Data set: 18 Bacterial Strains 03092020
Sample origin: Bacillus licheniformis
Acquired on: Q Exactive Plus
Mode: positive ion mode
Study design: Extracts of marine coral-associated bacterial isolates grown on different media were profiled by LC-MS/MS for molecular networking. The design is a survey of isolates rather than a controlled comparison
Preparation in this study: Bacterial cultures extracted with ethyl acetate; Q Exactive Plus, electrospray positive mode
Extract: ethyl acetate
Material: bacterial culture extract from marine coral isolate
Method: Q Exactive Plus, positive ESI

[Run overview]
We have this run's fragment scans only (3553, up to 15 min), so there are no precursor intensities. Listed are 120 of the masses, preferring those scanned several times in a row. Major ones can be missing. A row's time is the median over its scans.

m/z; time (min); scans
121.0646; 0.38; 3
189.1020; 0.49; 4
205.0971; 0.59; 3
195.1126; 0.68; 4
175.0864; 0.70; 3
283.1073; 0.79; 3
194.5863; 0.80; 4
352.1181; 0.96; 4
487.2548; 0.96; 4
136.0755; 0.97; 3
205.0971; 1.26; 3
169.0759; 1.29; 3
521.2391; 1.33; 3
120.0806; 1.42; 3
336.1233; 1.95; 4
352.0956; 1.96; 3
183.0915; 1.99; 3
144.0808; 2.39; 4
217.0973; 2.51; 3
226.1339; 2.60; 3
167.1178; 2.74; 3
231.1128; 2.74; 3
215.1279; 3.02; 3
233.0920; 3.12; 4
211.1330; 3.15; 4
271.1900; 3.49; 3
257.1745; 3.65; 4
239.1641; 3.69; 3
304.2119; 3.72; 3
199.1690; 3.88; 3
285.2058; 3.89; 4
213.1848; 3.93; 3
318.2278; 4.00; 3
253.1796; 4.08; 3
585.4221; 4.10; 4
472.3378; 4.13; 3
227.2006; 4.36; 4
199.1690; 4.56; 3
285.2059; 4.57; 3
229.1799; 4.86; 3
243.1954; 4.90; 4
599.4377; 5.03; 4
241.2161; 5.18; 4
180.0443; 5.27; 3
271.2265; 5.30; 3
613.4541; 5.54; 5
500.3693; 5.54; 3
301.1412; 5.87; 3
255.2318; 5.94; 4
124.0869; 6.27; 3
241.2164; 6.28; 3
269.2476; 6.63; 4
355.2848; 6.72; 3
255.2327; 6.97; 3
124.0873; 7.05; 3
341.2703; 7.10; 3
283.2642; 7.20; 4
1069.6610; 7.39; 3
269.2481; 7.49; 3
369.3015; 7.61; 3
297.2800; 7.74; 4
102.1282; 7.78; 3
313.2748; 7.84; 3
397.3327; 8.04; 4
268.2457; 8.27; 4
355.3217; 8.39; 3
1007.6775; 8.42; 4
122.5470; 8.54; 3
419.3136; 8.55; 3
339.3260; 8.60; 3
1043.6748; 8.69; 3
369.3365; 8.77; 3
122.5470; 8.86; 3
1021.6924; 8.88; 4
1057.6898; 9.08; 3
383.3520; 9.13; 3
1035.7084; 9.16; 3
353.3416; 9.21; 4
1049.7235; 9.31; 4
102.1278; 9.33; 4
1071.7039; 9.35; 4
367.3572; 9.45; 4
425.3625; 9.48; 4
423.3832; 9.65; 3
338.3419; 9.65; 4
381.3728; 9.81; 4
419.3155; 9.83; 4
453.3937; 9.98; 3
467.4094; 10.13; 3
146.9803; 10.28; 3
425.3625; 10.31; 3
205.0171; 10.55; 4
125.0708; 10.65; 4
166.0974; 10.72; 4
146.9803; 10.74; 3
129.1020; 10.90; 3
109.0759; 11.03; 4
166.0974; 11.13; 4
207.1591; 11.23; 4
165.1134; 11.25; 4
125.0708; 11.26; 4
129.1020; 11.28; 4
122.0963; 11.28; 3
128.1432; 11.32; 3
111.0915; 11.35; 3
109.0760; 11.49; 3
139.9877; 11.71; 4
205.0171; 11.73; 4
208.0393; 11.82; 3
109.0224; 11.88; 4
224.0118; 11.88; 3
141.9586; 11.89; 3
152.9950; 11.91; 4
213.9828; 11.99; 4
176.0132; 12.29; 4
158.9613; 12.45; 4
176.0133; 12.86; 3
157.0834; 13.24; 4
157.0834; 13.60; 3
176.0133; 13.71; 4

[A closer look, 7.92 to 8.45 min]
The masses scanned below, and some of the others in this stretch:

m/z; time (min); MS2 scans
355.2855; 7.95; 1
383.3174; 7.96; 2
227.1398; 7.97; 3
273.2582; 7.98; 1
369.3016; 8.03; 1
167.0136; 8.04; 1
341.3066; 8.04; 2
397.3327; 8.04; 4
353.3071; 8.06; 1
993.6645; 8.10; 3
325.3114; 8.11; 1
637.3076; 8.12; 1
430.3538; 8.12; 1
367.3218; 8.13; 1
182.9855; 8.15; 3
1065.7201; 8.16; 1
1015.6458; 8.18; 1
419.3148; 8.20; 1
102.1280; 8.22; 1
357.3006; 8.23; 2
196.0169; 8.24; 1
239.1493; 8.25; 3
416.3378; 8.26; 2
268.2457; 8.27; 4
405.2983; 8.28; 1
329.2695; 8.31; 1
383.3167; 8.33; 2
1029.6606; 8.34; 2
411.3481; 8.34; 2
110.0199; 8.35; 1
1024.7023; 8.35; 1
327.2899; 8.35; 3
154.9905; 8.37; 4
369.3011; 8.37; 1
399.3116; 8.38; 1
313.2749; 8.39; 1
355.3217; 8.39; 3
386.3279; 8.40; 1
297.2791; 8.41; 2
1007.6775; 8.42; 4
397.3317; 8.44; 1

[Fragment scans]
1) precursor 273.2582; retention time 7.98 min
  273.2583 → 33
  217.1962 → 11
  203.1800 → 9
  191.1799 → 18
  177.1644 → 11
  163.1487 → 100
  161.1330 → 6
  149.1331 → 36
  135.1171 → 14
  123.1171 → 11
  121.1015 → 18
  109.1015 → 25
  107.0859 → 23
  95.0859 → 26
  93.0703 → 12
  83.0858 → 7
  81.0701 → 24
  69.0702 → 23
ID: The ion is C20H33+.
Peaks: 273.2583 C20H33+ (precursor) | 203.1800 C15H23+ (loss of C5H10) | 191.1799 C14H23+ (loss of C6H10) | 177.1644 C13H21+ (loss of C7H12) | 163.1487 C12H19+ | 161.1330 C12H17+ | 149.1331 C11H17+ | 135.1171 C10H15+ | 123.1171 C9H15+ | 121.1015 C9H13+ | 109.1015 C8H13+ | 107.0859 C8H11+ | 95.0859 C7H11+ | 93.0703 C7H9+ | 83.0858 C6H11+ | 81.0701 C6H9+ | 69.0702 C5H9+

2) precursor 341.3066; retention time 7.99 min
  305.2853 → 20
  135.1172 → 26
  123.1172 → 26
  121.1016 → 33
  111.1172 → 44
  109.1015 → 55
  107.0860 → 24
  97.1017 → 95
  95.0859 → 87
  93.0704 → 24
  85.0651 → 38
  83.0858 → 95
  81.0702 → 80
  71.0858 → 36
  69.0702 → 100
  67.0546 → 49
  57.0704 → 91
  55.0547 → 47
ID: Level 3: related to FA 22:1, with +O -CH2 (+1.9793 Da). That gives C21H40O3 ([M+H]+).
Peaks: 135.1172 C10H15+ | 123.1172 C9H15+ | 121.1016 C9H13+ | 111.1172 C8H15+ | 109.1015 C8H13+ | 107.0860 C8H11+ | 97.1017 C7H13+ | 95.0859 C7H11+ | 93.0704 C7H9+ | 85.0651 C5H9O+ | 83.0858 C6H11+ | 81.0702 C6H9+ | 71.0858 C5H11+ | 69.0702 C5H9+ | 67.0546 C5H7+ | 57.0704 C4H9+ | 55.0547 C4H7+

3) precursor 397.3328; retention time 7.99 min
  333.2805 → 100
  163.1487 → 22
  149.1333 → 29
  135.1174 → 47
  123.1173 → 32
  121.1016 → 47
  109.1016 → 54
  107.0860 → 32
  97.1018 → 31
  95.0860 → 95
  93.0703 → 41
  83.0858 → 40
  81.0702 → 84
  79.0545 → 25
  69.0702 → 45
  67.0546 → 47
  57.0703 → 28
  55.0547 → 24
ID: The ion is C24H45O4+.
Peaks: 163.1487 C12H19+ | 149.1333 C11H17+ | 135.1174 C10H15+ | 123.1173 C9H15+ | 121.1016 C9H13+ | 109.1016 C8H13+ | 107.0860 C8H11+ | 97.1018 C7H13+ | 95.0860 C7H11+ | 93.0703 C7H9+ | 83.0858 C6H11+ | 81.0702 C6H9+ | 79.0545 C6H7+ | 69.0702 C5H9+ | 67.0546 C5H7+ | 57.0703 C4H9+ | 55.0547 C4H7+

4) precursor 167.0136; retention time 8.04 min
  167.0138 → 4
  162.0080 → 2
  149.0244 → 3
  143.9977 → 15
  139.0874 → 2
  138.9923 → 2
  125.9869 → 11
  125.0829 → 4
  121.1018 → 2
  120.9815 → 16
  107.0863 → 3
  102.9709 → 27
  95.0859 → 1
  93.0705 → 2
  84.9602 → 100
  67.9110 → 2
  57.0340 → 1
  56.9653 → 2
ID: Reads as inorganic or metal-containing ion.

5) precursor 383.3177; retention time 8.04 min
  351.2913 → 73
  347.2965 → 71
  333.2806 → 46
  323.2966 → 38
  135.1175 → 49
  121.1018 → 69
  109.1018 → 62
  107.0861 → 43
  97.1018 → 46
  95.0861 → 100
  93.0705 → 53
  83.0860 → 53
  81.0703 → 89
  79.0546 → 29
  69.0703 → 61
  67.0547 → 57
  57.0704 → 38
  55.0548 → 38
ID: The ion is C23H43O4+.
Peaks: 135.1175 C10H15+ | 121.1018 C9H13+ | 109.1018 C8H13+ | 107.0861 C8H11+ | 97.1018 C7H13+ | 95.0861 C7H11+ | 93.0705 C7H9+ | 83.0860 C6H11+ | 81.0703 C6H9+ | 79.0546 C6H7+ | 69.0703 C5H9+ | 67.0547 C5H7+ | 57.0704 C4H9+ | 55.0548 C4H7+
Structure candidates for C23H42O4 [M+H]+, most likely first: [(E,2S)-2-hydroxy-4-oxohenicos-12-enyl] acetate, CCCCCCCCC=CCCCCCCCC(=O)CC(O)COC(C)=O (10%) | not listed (90%)

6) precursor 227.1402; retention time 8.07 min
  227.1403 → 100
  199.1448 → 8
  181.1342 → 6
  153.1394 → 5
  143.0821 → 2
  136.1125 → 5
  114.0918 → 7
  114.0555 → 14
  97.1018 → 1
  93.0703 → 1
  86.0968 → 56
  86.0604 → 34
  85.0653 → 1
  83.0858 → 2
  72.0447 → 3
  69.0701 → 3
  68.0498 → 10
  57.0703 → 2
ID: Tentatively cyclo(L-Leu-L-4-Hyp), CC(C)CC1NC(=O)C2CC(O)CN2C1=O or a related isomer (C11H18N2O3, [M+H]+). Class: Carboxylic acids and derivatives.
Peaks: 227.1403 C11H19N2O3+ (precursor) | 199.1448 C10H19N2O2+ (loss of CO) | 181.1342 C10H17N2O+ (loss of CH2O2) | 153.1394 C9H17N2+ (loss of C2H2O3) | 136.1125 C9H14N+ (loss of C2H5NO3) | 114.0918 C6H12NO+ | 114.0555 C5H8NO2+ | 86.0968 C5H12N+ | 86.0604 C4H8NO+ | 72.0447 C3H6NO+ | 69.0701 C5H9+ | 68.0498 C4H6N+
Structure candidates for C11H18N2O3 [M+H]+, most likely first: cyclo(L-Leu-L-4-Hyp), CC(C)CC1NC(=O)C2CC(O)CN2C1=O (11%) | CC(C)CC1NC(=O)C2C(O)CCN2C1=O (6%) | CCC(C)C1NC(=O)C2CC(O)CN2C1=O (5%) | CCC(C)C1NC(=O)C2C(O)CCN2C1=O (5%) | not listed (73%)

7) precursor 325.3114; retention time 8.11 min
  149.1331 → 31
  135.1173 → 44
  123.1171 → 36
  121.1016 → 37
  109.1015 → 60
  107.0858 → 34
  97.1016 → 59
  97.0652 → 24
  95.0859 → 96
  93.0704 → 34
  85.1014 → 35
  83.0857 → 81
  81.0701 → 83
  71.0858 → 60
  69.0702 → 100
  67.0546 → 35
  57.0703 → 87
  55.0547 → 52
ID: Likely the lipid FA 21:1 (C21H40O2, [M+H]+).
Peaks: 149.1331 C11H17+ | 135.1173 C10H15+ | 123.1171 C9H15+ | 121.1016 C9H13+ | 109.1015 C8H13+ | 107.0858 C8H11+ | 97.1016 C7H13+ | 97.0652 C6H9O+ | 95.0859 C7H11+ | 93.0704 C7H9+ | 85.1014 C6H13+ | 83.0857 C6H11+ | 81.0701 C6H9+ | 71.0858 C5H11+ | 69.0702 C5H9+ | 67.0546 C5H7+ | 57.0703 C4H9+ | 55.0547 C4H7+

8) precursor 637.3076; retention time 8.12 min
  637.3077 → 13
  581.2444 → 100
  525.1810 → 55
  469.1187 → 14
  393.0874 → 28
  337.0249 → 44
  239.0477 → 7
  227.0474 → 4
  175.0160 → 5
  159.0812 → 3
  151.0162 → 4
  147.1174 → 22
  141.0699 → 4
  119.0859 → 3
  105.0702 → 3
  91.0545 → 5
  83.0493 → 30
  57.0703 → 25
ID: Tentative composition C33H51O8P2+.
Peaks: 637.3077 C33H51O8P2+ (precursor) | 581.2444 C29H43O8P2+ (loss of C4H8) | 525.1810 C25H35O8P2+ | 469.1187 C21H27O8P2+ | 393.0874 C15H23O8P2+ | 239.0477 C11H12O4P+ | 175.0160 C6H8O4P+ | 147.1174 C11H15+ | 141.0699 C11H9+ | 91.0545 C7H7+ | 83.0493 C5H7O+ | 57.0703 C4H9+
Structure candidates for C33H50O8P2 [M+H]+, most likely first: CC(C)(C)c1ccc(OP2(=O)OCC3(CO2)COP(=O)(Oc2ccc(C(C)(C)C)cc2C(C)(C)C)OC3)c(C(C)(C)C)c1 (49%) | not listed (51%)

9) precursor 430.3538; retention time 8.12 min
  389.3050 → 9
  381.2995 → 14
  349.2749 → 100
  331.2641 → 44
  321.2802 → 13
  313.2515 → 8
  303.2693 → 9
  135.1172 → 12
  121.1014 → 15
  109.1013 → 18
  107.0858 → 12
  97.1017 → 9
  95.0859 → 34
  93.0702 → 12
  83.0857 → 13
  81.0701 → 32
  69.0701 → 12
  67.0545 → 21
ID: Likely formula C24H44O5 ([M+NH4]+, ion C24H48NO5+).
Peaks: 381.2995 C23H41O4+ | 349.2749 C22H37O3+ | 331.2641 C22H35O2+ | 313.2515 C22H33O+ | 303.2693 C21H35O+ | 135.1172 C10H15+ | 121.1014 C9H13+ | 109.1013 C8H13+ | 107.0858 C8H11+ | 97.1017 C7H13+ | 95.0859 C7H11+ | 93.0702 C7H9+ | 83.0857 C6H11+ | 81.0701 C6H9+ | 69.0701 C5H9+ | 67.0545 C5H7+

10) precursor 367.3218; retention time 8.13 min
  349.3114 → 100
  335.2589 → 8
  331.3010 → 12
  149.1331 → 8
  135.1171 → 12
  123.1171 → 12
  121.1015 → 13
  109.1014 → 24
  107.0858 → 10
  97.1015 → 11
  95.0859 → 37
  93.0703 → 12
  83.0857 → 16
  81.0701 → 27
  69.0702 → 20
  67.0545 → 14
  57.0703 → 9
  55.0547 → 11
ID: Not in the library, but it fragments like FA 22:1 offset by +27.9949 = +CO. So [M+H]+ of C23H42O3. The scaffold is a hypothesis.
Peaks: 349.3114 C23H41O2+ (loss of H2O) | 149.1331 C11H17+ | 135.1171 C10H15+ | 123.1171 C9H15+ | 121.1015 C9H13+ | 109.1014 C8H13+ | 107.0858 C8H11+ | 97.1015 C7H13+ | 95.0859 C7H11+ | 93.0703 C7H9+ | 83.0857 C6H11+ | 81.0701 C6H9+ | 69.0702 C5H9+ | 67.0545 C5H7+ | 57.0703 C4H9+ | 55.0547 C4H7+

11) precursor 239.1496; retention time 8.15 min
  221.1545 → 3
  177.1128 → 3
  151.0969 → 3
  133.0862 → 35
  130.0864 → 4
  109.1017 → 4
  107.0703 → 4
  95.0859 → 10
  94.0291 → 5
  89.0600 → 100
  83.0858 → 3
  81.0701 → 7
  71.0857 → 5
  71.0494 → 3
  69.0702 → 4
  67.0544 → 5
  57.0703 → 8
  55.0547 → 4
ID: [M+H]+ of C10H22O6, probably pentaethylene glycol, OCCOCCOCCOCCOCCO. Class: Organooxygen compounds.
Peaks: 133.0862 C6H13O3+ (piece *CCOCCOCCO) | 109.1017 C8H13+ | 95.0859 C7H11+ | 89.0600 C4H9O2+ (piece *CCOCCO) | 81.0701 C6H9+ | 71.0857 C5H11+ | 67.0544 C5H7+ | 57.0703 C4H9+
Structure candidates for C10H22O6 [M+H]+, most likely first: pentaethylene glycol, OCCOCCOCCOCCOCCO (86%) | not listed (14%)

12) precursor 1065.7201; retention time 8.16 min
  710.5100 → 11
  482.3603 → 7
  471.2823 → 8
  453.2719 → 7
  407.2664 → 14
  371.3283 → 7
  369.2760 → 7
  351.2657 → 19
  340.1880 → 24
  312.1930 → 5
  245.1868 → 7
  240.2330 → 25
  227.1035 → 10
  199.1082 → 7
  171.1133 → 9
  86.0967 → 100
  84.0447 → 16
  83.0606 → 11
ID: Fragments with one fitting formula: 171.1133 C8H15N2O2+, 86.0967 C5H12N+, 84.0447 C4H6NO+, 83.0606 C4H7N2+. Possible markers: 86.0967 (leucine or isoleucine immonium), 84.0447 (glutamate or glutamine fragment).

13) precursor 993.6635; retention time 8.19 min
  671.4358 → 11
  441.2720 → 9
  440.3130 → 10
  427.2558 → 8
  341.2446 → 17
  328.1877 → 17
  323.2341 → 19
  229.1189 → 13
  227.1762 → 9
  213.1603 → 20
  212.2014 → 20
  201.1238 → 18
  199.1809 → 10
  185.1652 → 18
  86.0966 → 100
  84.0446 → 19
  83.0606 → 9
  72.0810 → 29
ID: Fragments with one fitting formula: 86.0966 C5H12N+, 84.0446 C4H6NO+, 83.0606 C4H7N2+, 72.0810 C4H10N+. Possible markers: 86.0966 (leucine or isoleucine immonium), 84.0446 (glutamate or glutamine fragment).

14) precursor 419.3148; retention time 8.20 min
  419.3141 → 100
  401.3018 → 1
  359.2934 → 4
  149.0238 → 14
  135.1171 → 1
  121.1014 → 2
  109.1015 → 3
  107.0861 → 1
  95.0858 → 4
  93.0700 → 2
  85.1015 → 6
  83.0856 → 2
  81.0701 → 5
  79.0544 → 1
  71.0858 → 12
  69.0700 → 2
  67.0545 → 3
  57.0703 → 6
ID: Tentative composition C26H43O4+. A better scan would help confirm this.
Peaks: 419.3141 C26H43O4+ (precursor) | 359.2934 C24H39O2+ (loss of C2H4O2) | 149.0238 C8H5O3+ | 135.1171 C10H15+ | 121.1014 C9H13+ | 109.1015 C8H13+ | 107.0861 C8H11+ | 95.0858 C7H11+ | 93.0700 C7H9+ | 85.1015 C6H13+ | 83.0856 C6H11+ | 81.0701 C6H9+ | 79.0544 C6H7+ | 71.0858 C5H11+ | 69.0700 C5H9+ | 67.0545 C5H7+ | 57.0703 C4H9+

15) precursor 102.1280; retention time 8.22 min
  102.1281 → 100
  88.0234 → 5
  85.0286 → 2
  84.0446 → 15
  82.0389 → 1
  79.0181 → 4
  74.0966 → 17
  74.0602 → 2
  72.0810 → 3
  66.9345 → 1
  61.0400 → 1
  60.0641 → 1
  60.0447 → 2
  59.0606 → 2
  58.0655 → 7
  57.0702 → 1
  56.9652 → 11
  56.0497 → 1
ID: [M+H]+ of C6H15N, probably Triethylamine, CCN(CC)CC.

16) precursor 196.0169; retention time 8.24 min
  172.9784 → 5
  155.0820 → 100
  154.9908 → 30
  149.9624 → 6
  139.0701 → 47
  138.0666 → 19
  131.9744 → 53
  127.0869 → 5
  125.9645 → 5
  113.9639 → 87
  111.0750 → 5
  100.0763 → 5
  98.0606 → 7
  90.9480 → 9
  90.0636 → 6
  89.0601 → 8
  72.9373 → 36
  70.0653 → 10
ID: Probably not a sample metabolite as such: iron adduct ion, FeC6H10N3O+.

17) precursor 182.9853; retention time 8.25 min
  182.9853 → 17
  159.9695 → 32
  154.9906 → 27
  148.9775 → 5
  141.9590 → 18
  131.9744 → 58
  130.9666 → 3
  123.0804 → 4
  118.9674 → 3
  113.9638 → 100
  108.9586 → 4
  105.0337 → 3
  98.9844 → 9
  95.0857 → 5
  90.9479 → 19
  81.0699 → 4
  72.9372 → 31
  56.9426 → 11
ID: Reads as inorganic or metal-containing ion.

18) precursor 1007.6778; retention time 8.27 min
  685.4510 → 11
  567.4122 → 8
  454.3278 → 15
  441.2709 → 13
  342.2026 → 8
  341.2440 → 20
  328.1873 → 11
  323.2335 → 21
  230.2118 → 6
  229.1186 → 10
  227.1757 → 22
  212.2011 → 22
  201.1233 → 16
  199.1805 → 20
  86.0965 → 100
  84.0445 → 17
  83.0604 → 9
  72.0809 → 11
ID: Tentatively Lichenysin G13, CCC(C)CCCCCCC1CC(=O)NC(CCC(N)=O)C(=O)NC(CC(C)C)C(=O)NC(CC(C)C)C(=O)NC(C(C)C)C(=O)NC(CC(=O)O)C(=O)NC(CC(C)C)C(=O)NC(C(C)CC)C(=O)O1 or a related isomer (C51H90N8O12, [M+H]+). Class: Peptidomimetics.
Peaks: 323.2335 C18H31N2O3+ | 230.2118 C13H28NO2+ | 229.1186 C10H17N2O4+ | 227.1757 C12H23N2O2+ | 212.2011 C13H26NO+ | 201.1233 C9H17N2O3+ | 199.1805 C11H23N2O+ | 86.0965 C5H12N+ | 84.0445 C4H6NO+ | 83.0604 C4H7N2+ | 72.0809 C4H10N+

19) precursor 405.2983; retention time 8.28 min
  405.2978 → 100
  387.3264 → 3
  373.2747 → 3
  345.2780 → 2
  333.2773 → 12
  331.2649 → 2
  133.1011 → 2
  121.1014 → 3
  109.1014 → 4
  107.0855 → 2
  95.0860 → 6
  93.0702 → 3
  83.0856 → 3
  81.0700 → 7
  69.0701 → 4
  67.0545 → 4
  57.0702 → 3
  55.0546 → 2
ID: Likely formula C23H42O4 ([M+Na]+, ion C23H42NaO4+). Another ion of the same compound would help confirm this.
Peaks: 405.2978 C23H42NaO4+ (precursor) | 345.2780 C23H37O2+ | 333.2773 C20H38NaO2+ (loss of C3H4O2) | 133.1011 C10H13+ | 121.1014 C9H13+ | 109.1014 C8H13+ | 107.0855 C8H11+ | 95.0860 C7H11+ | 93.0702 C7H9+ | 83.0856 C6H11+ | 81.0700 C6H9+ | 69.0701 C5H9+ | 67.0545 C5H7+ | 57.0702 C4H9+ | 55.0546 C4H7+

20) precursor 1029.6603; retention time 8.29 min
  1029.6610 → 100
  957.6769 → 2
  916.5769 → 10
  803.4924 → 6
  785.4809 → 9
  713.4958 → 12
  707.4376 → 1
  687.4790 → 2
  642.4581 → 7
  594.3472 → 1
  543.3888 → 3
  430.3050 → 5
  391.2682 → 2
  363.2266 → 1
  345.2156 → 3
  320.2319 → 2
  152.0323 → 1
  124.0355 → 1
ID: Comes out with scan 18, and the two masses fit one molecule, C51H90N8O12, as [M+H]+ there and [M+Na]+ here. The ion is then C51H90N8NaO12+.

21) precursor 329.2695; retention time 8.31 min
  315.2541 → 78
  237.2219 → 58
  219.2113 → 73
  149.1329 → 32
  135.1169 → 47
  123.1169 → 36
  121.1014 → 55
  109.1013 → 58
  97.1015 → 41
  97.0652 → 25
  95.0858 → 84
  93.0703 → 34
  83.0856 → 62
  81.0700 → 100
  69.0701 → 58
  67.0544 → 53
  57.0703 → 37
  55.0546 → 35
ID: Likely formula C19H36O4 ([M+H]+, ion C19H37O4+).
Peaks: 315.2541 C18H35O4+ (loss of CH2) | 237.2219 C16H29O+ (loss of C3H8O3) | 219.2113 C16H27+ | 149.1329 C11H17+ | 135.1169 C10H15+ | 123.1169 C9H15+ | 121.1014 C9H13+ | 109.1013 C8H13+ | 97.1015 C7H13+ | 97.0652 C6H9O+ | 95.0858 C7H11+ | 93.0703 C7H9+ | 83.0856 C6H11+ | 81.0700 C6H9+ | 69.0701 C5H9+ | 67.0544 C5H7+ | 57.0703 C4H9+ | 55.0546 C4H7+

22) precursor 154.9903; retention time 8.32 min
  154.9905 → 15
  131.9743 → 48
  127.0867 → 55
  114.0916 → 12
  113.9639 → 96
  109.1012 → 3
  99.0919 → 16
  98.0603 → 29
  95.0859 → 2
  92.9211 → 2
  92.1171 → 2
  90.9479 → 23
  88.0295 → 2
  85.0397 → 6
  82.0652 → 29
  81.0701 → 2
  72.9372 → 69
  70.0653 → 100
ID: Probably not a sample metabolite as such: iron adduct ion, FeC4H7N2O+.

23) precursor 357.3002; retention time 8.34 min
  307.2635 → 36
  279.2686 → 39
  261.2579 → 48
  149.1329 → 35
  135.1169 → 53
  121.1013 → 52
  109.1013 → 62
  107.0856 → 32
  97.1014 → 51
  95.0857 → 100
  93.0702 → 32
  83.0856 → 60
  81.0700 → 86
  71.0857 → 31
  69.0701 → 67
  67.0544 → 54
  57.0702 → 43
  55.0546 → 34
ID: Likely the lipid MG 18:1 (C21H40O4, [M+H]+). A better scan would help confirm this.
Peaks: 307.2635 C20H35O2+ | 279.2686 C19H35O+ (loss of C2H6O3) | 261.2579 C19H33+ | 149.1329 C11H17+ | 135.1169 C10H15+ | 121.1013 C9H13+ | 109.1013 C8H13+ | 107.0856 C8H11+ | 97.1014 C7H13+ | 95.0857 C7H11+ | 93.0702 C7H9+ | 83.0856 C6H11+ | 81.0700 C6H9+ | 71.0857 C5H11+ | 69.0701 C5H9+ | 67.0544 C5H7+ | 57.0702 C4H9+ | 55.0546 C4H7+

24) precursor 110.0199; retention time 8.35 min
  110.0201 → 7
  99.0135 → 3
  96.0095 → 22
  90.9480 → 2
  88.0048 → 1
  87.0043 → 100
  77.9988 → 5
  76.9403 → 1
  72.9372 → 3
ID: Reads as inorganic or metal-containing ion.

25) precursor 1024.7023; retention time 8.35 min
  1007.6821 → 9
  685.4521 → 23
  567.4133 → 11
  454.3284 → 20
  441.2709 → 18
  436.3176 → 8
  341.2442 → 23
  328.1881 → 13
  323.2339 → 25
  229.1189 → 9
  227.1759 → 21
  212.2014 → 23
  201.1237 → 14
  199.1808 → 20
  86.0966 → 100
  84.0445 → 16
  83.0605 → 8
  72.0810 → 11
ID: Appears at about the same time as scan 18, and together they fit one molecule, C51H90N8O12, as [M+H]+ there and [M+NH4]+ here. Tentatively Lichenysin G13, CCC(C)CCCCCCC1CC(=O)NC(CCC(N)=O)C(=O)NC(CC(C)C)C(=O)NC(CC(C)C)C(=O)NC(C(C)C)C(=O)NC(CC(=O)O)C(=O)NC(CC(C)C)C(=O)NC(C(C)CC)C(=O)O1 or a related isomer (C51H90N8O12, [M+NH4]+). Class: Peptidomimetics.
Peaks: 328.1881 C16H22N7O+ | 323.2339 C18H31N2O3+ | 227.1759 C12H23N2O2+ | 212.2014 C13H26NO+ | 201.1237 C9H17N2O3+ | 199.1808 C11H23N2O+ | 86.0966 C5H12N+ | 84.0445 C4H6NO+ | 83.0605 C4H7N2+ | 72.0810 C4H10N+

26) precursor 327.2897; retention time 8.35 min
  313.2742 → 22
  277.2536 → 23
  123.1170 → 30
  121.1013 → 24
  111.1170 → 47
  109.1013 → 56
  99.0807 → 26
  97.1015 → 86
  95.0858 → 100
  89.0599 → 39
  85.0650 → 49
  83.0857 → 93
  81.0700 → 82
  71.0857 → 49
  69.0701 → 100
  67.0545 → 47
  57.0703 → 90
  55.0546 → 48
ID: Fragments with one fitting formula: 123.1170 C9H15+, 121.1013 C9H13+, 111.1170 C8H15+, 109.1013 C8H13+, 99.0807 C6H11O+, 97.1015 C7H13+, 95.0858 C7H11+, 89.0599 C4H9O2+, 85.0650 C5H9O+, 83.0857 C6H11+, 81.0700 C6H9+, 71.0857 C5H11+, 69.0701 C5H9+, 67.0545 C5H7+, 57.0703 C4H9+, 55.0546 C4H7+. Possible markers: 89.0599 (polyethylene glycol unit).

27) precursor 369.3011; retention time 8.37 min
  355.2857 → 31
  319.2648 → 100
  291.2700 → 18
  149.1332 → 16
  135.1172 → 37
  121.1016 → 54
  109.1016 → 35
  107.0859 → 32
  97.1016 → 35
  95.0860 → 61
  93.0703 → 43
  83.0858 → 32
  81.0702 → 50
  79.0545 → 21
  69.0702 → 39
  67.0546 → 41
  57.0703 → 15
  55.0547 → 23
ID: Likely formula C22H40O4 ([M+H]+, ion C22H41O4+). Class: Fatty Acyls.
Peaks: 355.2857 C21H39O4+ (loss of CH2) | 149.1332 C11H17+ | 135.1172 C10H15+ | 121.1016 C9H13+ | 109.1016 C8H13+ | 107.0859 C8H11+ | 97.1016 C7H13+ | 95.0860 C7H11+ | 93.0703 C7H9+ | 83.0858 C6H11+ | 81.0702 C6H9+ | 79.0545 C6H7+ | 69.0702 C5H9+ | 67.0546 C5H7+ | 57.0703 C4H9+ | 55.0547 C4H7+

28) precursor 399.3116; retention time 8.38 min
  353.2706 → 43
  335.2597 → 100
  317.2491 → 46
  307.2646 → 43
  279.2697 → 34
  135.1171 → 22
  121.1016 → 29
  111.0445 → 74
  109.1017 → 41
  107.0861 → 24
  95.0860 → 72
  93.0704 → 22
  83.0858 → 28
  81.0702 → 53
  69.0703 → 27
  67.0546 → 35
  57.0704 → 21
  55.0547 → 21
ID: Likely formula C23H42O5 ([M+H]+, ion C23H43O5+).
Peaks: 135.1171 C10H15+ | 121.1016 C9H13+ | 111.0445 C6H7O2+ | 109.1017 C8H13+ | 107.0861 C8H11+ | 95.0860 C7H11+ | 93.0704 C7H9+ | 83.0858 C6H11+ | 81.0702 C6H9+ | 69.0703 C5H9+ | 67.0546 C5H7+ | 57.0704 C4H9+ | 55.0547 C4H7+
Structure candidates for C23H42O5 [M+H]+, most likely first: CCCCCCCCCCCCCCCC1(OC)C=CC(CC(=O)OC)OO1 (43%) | not listed (57%)

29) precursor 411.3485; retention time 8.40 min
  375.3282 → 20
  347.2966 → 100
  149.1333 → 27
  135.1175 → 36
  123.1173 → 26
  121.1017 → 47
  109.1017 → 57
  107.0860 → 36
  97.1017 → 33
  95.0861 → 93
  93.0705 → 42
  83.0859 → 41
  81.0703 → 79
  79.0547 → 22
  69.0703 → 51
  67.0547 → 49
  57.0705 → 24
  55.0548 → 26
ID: The ion is C25H47O4+.
Peaks: 149.1333 C11H17+ | 135.1175 C10H15+ | 123.1173 C9H15+ | 121.1017 C9H13+ | 109.1017 C8H13+ | 107.0860 C8H11+ | 97.1017 C7H13+ | 95.0861 C7H11+ | 93.0705 C7H9+ | 83.0859 C6H11+ | 81.0703 C6H9+ | 79.0547 C6H7+ | 69.0703 C5H9+ | 67.0547 C5H7+ | 57.0705 C4H9+ | 55.0548 C4H7+

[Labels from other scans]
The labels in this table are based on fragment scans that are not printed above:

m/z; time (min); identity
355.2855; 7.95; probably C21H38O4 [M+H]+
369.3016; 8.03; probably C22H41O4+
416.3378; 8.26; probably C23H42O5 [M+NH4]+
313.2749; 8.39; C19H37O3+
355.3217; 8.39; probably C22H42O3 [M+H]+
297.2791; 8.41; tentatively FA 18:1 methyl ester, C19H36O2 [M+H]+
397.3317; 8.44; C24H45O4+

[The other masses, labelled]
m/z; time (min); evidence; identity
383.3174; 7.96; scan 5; C23H43O4+
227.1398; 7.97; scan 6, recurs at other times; tentatively cyclo(L-Leu-L-4-Hyp) or an isomer, C11H18N2O3 [M+H]+ (perhaps background, or a peak's tail)
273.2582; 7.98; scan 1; C20H33+
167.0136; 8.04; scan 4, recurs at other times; probably an inorganic or metal-containing ion (perhaps background, or a peak's tail)
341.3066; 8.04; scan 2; probably C21H40O3 [M+H]+
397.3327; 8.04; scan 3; C24H45O4+
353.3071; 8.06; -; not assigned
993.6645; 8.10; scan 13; not assigned
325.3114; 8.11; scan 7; likely FA 21:1, C21H40O2 [M+H]+
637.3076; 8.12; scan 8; tentatively C33H51O8P2+
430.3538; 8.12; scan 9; probably C24H44O5 [M+NH4]+
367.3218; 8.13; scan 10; probably C23H42O3 [M+H]+
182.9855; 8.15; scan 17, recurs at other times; probably an inorganic or metal-containing ion (perhaps background, or a peak's tail)
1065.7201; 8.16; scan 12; not assigned
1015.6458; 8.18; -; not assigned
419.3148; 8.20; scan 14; tentatively C26H43O4+
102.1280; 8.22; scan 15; likely Triethylamine, C6H15N [M+H]+, usually a lab contaminant
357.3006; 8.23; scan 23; likely MG 18:1, C21H40O4 [M+H]+
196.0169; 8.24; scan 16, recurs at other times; probably an iron adduct ion (perhaps background, or a peak's tail)
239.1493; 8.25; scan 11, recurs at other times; likely pentaethylene glycol, C10H22O6 [M+H]+, usually a lab contaminant (perhaps background, or a peak's tail)
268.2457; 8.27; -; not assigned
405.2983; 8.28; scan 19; probably C23H42O4 [M+Na]+
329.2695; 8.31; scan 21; probably C19H36O4 [M+H]+
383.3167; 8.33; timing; probably [M+H]+ of the molecule that gives 405.2983 (C23H42O4)
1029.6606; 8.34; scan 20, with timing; probably [M+Na]+ of the molecule that gives 1007.6775 (tentatively Lichenysin G13 or an isomer)
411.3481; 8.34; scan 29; C25H47O4+
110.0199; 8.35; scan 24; probably an inorganic or metal-containing ion
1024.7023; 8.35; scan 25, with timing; probably [M+NH4]+ of the molecule that gives 1007.6775 (tentatively Lichenysin G13 or an isomer)
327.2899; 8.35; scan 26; not assigned
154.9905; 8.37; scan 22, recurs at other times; probably an iron adduct ion (perhaps background, or a peak's tail)
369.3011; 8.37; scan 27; probably C22H40O4 [M+H]+
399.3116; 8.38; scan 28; probably C23H42O5 [M+H]+
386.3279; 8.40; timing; probably [M+NH4]+ of the molecule that gives 369.3011 (C22H40O4)
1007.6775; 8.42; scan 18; tentatively Lichenysin G13 or an isomer, C51H90N8O12 [M+H]+

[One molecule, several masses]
- At 8.28 min, 2 masses probably come from one molecule, C23H42O4: 405.2983 [M+Na]+ and 383.3167 [M+H]+.
- At 8.37 min, 2 masses probably come from one molecule, C22H40O4: 369.3011 [M+H]+ and 386.3279 [M+NH4]+.
- At 8.42 min, 3 masses probably come from one molecule, tentatively Lichenysin G13 or an isomer (C51H90N8O12): 1007.6775 [M+H]+, 1029.6606 [M+Na]+ and 1024.7023 [M+NH4]+.